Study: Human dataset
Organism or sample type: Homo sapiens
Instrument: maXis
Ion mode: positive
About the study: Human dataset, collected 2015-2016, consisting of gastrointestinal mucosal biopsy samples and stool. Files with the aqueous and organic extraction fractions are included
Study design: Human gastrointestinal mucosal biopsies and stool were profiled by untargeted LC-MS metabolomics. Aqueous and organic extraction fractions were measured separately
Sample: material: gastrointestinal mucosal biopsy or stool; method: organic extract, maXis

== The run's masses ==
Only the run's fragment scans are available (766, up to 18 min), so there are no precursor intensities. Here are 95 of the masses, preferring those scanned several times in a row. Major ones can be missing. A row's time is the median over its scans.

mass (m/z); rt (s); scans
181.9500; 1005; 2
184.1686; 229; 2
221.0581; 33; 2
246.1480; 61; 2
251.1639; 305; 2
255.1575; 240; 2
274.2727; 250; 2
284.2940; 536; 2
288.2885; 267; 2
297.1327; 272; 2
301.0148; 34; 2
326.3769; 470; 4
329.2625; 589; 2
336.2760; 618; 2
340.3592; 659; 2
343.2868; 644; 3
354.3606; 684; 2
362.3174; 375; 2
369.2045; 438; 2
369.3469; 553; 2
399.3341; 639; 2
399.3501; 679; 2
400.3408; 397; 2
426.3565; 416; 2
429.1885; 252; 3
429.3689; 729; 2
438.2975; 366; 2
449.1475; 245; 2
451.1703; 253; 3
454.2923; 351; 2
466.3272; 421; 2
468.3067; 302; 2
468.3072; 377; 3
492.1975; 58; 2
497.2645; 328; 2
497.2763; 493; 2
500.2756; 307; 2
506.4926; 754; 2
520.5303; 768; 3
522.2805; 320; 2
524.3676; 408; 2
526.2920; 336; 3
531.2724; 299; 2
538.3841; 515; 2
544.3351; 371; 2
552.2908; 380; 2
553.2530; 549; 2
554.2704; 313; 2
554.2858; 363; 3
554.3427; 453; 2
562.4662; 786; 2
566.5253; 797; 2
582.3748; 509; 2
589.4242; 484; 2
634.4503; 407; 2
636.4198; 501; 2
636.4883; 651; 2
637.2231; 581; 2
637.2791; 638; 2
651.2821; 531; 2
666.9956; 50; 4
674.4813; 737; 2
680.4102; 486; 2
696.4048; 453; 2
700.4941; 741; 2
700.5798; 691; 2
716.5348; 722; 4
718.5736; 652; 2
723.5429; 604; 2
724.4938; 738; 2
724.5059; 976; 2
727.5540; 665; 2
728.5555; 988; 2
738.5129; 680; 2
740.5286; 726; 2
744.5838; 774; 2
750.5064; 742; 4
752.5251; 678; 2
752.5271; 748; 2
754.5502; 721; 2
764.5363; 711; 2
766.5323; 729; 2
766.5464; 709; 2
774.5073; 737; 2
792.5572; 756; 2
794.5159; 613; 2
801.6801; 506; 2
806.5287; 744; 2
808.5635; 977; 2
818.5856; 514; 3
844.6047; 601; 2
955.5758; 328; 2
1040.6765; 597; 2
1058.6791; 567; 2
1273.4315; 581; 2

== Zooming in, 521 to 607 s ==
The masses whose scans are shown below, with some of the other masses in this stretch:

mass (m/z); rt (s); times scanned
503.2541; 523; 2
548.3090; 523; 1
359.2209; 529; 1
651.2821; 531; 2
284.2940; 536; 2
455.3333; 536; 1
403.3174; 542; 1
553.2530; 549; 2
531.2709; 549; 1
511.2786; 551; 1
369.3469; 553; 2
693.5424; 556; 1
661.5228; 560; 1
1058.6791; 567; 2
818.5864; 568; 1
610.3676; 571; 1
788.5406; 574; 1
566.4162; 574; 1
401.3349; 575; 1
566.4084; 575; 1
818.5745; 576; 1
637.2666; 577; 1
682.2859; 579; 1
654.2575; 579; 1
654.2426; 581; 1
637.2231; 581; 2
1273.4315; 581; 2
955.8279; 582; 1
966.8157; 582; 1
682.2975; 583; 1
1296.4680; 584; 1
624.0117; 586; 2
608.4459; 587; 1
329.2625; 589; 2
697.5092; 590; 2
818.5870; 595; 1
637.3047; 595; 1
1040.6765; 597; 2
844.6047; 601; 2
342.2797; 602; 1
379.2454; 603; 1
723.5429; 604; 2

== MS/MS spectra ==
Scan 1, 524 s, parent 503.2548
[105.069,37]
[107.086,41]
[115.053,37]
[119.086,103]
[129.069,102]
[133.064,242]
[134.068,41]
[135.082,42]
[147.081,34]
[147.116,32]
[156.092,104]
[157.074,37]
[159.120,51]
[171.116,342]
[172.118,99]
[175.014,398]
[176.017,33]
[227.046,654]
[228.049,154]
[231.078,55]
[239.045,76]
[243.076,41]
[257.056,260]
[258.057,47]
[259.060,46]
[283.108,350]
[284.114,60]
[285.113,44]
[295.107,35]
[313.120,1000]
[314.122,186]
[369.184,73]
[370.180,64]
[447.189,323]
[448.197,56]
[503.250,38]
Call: Ion formula probably C28H40O6P+.
Annotated peaks:
  107.086 C8H11+
  119.086 C9H11+
  129.069 C10H9+
  133.064 C9H9O+
  171.116 C13H15+
  175.014 C6H8O4P+
  227.046 C10H12O4P+
  239.045 C11H12O4P+
  243.076 C11H16O4P+
  257.056 C11H14O5P+
  283.108 C14H20O4P+
  313.120 C15H22O5P+
  447.189 C24H32O6P+ (C4H8 lost)
  503.250 precursor

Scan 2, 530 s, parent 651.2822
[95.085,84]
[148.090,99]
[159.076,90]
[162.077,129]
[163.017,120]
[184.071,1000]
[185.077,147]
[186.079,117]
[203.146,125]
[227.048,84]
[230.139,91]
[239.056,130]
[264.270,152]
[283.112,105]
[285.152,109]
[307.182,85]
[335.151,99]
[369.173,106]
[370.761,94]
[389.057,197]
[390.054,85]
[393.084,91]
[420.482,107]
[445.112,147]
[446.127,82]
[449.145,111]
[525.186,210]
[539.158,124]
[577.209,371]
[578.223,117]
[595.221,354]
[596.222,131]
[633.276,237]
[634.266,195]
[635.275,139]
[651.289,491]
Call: Precursor loses C4H8 to 595.221. Low-mass fragments fit 95.085 C7H11+.

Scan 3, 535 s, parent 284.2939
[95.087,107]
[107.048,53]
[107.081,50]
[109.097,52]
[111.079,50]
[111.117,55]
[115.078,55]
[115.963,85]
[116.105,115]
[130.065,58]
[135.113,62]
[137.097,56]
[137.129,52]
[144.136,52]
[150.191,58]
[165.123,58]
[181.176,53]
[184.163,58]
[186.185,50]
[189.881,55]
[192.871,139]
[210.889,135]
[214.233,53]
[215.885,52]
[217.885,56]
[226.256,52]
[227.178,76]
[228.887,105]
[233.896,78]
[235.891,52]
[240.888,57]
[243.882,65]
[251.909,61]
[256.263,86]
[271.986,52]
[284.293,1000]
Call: Ion formula probably C18H38NO+.

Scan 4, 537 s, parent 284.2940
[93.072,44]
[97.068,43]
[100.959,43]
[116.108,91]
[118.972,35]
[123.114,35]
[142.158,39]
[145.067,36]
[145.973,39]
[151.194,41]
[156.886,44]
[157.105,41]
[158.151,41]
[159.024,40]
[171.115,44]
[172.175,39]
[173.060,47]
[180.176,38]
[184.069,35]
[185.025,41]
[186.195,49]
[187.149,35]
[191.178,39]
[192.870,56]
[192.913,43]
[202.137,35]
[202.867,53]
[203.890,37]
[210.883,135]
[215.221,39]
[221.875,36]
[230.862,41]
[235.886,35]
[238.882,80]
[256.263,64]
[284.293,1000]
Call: Ion formula probably C18H38NO+.

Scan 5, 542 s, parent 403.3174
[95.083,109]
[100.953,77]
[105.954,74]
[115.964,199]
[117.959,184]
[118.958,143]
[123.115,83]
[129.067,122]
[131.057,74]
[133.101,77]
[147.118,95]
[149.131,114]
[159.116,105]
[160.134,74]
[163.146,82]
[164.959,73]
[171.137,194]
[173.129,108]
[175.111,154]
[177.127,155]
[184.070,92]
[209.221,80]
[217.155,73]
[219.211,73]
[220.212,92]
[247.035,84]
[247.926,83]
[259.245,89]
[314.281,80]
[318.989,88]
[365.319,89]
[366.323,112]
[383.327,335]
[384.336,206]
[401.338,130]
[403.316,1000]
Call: Low-mass fragments fit 160.134 C8H18NO2+, 133.101 C10H13+.

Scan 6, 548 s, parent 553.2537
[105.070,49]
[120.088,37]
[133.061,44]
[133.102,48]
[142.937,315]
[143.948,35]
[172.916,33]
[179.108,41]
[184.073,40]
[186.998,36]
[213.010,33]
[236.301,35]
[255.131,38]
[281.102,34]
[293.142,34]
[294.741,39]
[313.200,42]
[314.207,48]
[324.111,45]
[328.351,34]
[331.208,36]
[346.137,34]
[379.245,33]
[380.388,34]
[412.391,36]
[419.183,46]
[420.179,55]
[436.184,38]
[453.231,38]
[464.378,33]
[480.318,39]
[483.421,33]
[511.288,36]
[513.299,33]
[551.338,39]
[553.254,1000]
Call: Low-mass fragments fit 133.102 C10H13+, 105.070 C8H9+.

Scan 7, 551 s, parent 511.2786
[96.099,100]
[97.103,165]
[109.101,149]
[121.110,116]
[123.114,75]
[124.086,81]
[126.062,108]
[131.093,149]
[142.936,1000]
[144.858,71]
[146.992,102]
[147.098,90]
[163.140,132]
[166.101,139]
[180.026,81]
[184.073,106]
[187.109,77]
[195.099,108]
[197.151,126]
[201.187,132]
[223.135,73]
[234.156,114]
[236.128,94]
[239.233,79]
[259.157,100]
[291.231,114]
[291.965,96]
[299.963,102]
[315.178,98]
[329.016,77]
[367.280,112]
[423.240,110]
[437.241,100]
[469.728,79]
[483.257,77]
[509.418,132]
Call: Ion formula probably C25H45NaO7P+. Another ion of the same compound would help confirm this. Much of the strong signal is not assigned to this ion.

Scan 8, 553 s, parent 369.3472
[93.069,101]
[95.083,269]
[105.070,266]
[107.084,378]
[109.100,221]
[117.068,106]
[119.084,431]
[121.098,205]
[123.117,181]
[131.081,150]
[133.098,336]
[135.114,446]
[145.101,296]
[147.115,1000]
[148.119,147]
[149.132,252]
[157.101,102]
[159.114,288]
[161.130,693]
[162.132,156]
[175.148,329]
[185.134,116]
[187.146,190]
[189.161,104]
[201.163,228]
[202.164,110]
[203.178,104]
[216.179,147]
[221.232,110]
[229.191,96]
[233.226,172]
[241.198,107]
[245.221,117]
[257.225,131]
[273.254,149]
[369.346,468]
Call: Ion formula probably C27H45+. A better scan would help confirm this.
Candidates for C27H48O2 [M+H-2H2O]+, with the chance of each:
  5-beta-cholestan-3-beta,6-beta-diol, CC(C)CCCC(C)C1CCC2C3CC(O)C4CC(O)CCC4(C)C3CCC12C (0.09)
  CC(C)CCCC(C)C1CCC2C3CCC4CC(O)CC(O)C4(C)C3CCC12C (0.04)
  5beta-cholestane-3alpha,7alpha-diol, CC(C)CCCC(C)C1CCC2C3C(O)CC4CC(O)CCC4(C)C3CCC12C (0.04)
  5alpha-Hydroxycholesterol, CC(C)CCCC(C)C1CCC2C3CCC4(O)CC(O)CCC4(C)C3CCC12C (0.04)
  other (0.79)
Annotated peaks:
  93.069 C7H9+
  105.070 C8H9+
  107.084 C8H11+
  109.100 C8H13+
  119.084 C9H11+
  123.117 C9H15+
  145.101 C11H13+
  147.115 C11H15+
  149.132 C11H17+
  157.101 C12H13+
  175.148 C13H19+
  201.163 C15H21+
  203.178 C15H23+
  233.226 C17H29+
  257.225 C19H29+

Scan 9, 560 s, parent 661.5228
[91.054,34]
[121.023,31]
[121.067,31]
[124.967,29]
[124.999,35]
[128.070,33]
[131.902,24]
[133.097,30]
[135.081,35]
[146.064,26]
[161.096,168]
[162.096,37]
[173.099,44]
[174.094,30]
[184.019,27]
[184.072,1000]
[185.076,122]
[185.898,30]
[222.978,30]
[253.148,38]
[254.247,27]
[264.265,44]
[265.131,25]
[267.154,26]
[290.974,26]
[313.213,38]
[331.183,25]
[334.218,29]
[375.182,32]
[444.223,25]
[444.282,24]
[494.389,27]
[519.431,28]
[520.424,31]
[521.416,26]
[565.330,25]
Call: SM 31:1;O2, C36H73N2O6P, [M+H]+; sphingomyelin by its class-specific fragments.
Annotated peaks:
  161.096 C11H13O+

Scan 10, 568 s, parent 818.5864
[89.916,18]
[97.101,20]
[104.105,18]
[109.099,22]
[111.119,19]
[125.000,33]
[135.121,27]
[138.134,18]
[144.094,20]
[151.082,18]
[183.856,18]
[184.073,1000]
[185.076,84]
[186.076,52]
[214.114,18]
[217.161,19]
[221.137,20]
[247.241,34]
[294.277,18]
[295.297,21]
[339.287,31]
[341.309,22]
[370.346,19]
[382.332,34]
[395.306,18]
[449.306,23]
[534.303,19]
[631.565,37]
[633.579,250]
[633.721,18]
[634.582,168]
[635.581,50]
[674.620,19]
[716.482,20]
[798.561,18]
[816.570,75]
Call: C44H85NO10P+; most likely C44H84NO10P as [M+H]+. No structure assigned. Class: Glycerophospholipids.
Annotated peaks:
  633.579 C41H77O4+
  634.582 C37H81NO4P+

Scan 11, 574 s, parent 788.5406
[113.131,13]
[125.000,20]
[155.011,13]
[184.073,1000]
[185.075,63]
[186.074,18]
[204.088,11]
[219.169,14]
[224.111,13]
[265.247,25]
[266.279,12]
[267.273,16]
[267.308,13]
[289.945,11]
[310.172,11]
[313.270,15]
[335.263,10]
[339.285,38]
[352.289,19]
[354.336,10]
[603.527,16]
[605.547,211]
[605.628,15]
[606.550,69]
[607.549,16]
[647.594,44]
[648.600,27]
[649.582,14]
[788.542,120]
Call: Tentatively the lipid PS 36:2 (C42H78NO10P, [M+H]+).
Annotated peaks:
  605.547 C39H73O4+
  788.542 precursor

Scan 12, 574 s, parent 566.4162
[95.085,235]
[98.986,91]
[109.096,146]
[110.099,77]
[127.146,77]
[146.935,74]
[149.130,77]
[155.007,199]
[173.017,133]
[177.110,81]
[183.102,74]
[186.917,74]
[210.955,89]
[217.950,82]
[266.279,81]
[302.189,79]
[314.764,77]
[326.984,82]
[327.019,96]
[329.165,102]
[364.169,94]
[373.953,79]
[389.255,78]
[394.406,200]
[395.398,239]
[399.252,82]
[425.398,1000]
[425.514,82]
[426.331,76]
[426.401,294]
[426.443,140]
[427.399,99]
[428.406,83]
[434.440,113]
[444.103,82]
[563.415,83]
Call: LPE 24:0, C29H60NO7P, [M+H]+; lysophosphatidylethanolamine by its class-specific fragments.
Annotated peaks:
  95.085 C7H11+
  183.102 C10H15O3+
  394.406 C26H52NO+
  399.252 C18H40O7P+
  425.398 C27H53O3+
  426.331 C21H49NO5P+

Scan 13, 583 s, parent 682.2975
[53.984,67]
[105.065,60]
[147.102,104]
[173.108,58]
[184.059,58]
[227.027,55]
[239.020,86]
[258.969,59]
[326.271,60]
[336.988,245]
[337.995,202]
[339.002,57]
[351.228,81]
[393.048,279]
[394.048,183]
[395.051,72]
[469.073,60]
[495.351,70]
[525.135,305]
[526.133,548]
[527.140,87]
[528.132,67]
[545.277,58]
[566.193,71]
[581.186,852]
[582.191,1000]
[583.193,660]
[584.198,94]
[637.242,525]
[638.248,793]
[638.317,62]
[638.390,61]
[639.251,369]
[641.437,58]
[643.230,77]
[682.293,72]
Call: Precursor loses C2H7N to 637.242. Low-mass fragments fit 105.065 C3H9N2O2+.

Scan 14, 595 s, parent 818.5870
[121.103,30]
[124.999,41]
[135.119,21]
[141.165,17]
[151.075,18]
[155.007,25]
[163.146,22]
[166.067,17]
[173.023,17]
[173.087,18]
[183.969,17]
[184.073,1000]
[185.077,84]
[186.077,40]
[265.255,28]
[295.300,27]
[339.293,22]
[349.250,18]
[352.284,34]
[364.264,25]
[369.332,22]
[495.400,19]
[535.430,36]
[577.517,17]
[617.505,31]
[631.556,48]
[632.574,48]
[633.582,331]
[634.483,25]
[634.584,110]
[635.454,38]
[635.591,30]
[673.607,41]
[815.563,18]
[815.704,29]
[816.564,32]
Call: Fragments are those of a phosphatidylserine. Mass fits PS 38:1, C44H84NO10P, as [M+H]+. Only the total of carbons and double bonds is known.
Annotated peaks:
  632.574 C37H79NO4P+
  633.582 C41H77O4+

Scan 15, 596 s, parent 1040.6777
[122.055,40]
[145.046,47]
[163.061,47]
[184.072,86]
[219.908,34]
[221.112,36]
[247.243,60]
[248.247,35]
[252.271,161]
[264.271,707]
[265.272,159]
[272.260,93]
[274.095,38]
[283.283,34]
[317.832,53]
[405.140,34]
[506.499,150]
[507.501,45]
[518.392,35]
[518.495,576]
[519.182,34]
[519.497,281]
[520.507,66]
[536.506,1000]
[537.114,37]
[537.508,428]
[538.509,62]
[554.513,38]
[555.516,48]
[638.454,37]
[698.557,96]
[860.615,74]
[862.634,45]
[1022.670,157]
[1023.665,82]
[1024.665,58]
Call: Ion formula probably C52H98NO19+.

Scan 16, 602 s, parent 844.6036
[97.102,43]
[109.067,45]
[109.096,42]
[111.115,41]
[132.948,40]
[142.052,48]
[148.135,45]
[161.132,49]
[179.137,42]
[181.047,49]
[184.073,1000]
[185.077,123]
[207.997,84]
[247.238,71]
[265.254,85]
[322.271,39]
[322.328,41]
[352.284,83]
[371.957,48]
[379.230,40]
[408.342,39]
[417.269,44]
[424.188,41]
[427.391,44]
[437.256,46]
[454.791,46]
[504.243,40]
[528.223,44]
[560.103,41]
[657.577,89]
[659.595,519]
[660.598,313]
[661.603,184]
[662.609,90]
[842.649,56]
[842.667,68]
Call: Lipid: PS 40:2 (C46H86NO10P, [M+H]+).
Annotated peaks:
  97.102 C7H13+
  161.132 C12H17+
  265.254 C18H33O+
  352.284 C21H38NO3+
  427.391 C30H51O+
  659.595 C43H79O4+
  662.609 C42H80NO4+

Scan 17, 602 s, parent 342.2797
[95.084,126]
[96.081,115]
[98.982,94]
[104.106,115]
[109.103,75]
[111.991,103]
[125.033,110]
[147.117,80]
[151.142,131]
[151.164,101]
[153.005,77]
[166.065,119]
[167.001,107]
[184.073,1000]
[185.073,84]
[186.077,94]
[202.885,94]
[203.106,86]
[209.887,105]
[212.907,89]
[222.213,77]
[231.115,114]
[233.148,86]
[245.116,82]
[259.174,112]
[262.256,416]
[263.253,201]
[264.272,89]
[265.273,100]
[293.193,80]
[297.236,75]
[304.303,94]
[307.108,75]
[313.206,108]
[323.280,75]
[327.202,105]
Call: Low-mass fragments fit 147.117 C11H15+, 104.106 C5H14NO+, 96.081 C6H10N+.

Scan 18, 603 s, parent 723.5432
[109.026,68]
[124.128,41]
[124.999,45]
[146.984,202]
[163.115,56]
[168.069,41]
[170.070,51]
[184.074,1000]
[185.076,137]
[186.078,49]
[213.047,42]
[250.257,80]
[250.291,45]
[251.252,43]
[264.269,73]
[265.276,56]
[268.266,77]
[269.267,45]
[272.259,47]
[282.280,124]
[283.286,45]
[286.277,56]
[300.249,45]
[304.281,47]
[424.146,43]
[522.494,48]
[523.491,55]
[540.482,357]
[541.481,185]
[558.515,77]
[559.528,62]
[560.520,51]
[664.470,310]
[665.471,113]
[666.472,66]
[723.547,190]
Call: Ion formula probably C41H76N2O6P+.
Annotated peaks:
  124.999 C2H6O4P+
  146.984 C4H4O4P+
  264.269 C18H34N+
  272.259 C16H34NO2+
  282.280 C18H36NO+
  664.470 C38H67NO6P+ (C3H9N lost)
  723.547 precursor

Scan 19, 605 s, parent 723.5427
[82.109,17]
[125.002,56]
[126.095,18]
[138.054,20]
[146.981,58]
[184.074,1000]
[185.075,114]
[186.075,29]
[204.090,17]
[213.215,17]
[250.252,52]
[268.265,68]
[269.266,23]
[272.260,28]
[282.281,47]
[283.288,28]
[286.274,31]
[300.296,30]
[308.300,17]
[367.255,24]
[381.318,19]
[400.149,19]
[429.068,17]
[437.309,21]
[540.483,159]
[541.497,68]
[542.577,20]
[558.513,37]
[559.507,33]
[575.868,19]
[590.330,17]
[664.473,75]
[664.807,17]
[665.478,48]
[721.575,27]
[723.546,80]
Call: C41H76N2O6P+; most likely C41H75N2O6P as [M+H]+. No structure assigned.
Annotated peaks:
  250.252 C17H32N+
  268.265 C17H34NO+
  541.497 C37H65O2+
  664.473 C38H67NO6P+ (C3H9N lost)
  723.546 precursor

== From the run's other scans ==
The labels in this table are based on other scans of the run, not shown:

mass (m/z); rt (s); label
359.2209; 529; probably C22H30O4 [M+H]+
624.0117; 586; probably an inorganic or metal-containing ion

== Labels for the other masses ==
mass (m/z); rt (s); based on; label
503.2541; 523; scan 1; tentatively C28H40O6P+
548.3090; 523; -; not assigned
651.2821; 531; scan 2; not assigned
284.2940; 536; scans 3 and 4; tentatively C18H38NO+
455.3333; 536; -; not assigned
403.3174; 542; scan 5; not assigned
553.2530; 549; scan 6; not assigned
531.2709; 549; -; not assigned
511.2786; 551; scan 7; tentatively C25H45NaO7P+ (the spectrum may be mixed)
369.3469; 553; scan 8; tentatively C27H45+
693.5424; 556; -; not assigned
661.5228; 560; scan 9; SM 31:1;O2, C36H73N2O6P [M+H]+
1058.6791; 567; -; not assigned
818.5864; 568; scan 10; probably C44H84NO10P [M+H]+
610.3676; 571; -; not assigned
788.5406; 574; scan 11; tentatively PS 36:2, C42H78NO10P [M+H]+
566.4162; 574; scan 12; LPE 24:0, C29H60NO7P [M+H]+
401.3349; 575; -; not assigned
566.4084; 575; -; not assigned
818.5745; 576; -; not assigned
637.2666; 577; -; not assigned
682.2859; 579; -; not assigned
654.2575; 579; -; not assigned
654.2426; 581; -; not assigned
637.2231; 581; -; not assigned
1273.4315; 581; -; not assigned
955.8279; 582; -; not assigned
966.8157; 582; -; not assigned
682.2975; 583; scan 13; not assigned
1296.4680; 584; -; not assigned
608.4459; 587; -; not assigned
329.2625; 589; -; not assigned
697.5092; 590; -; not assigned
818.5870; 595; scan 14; PS 38:1, C44H84NO10P [M+H]+
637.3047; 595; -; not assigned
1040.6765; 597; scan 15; tentatively C52H98NO19+
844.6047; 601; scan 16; PS 40:2, C46H86NO10P [M+H]+
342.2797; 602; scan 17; not assigned
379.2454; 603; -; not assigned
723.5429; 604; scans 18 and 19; probably C41H75N2O6P [M+H]+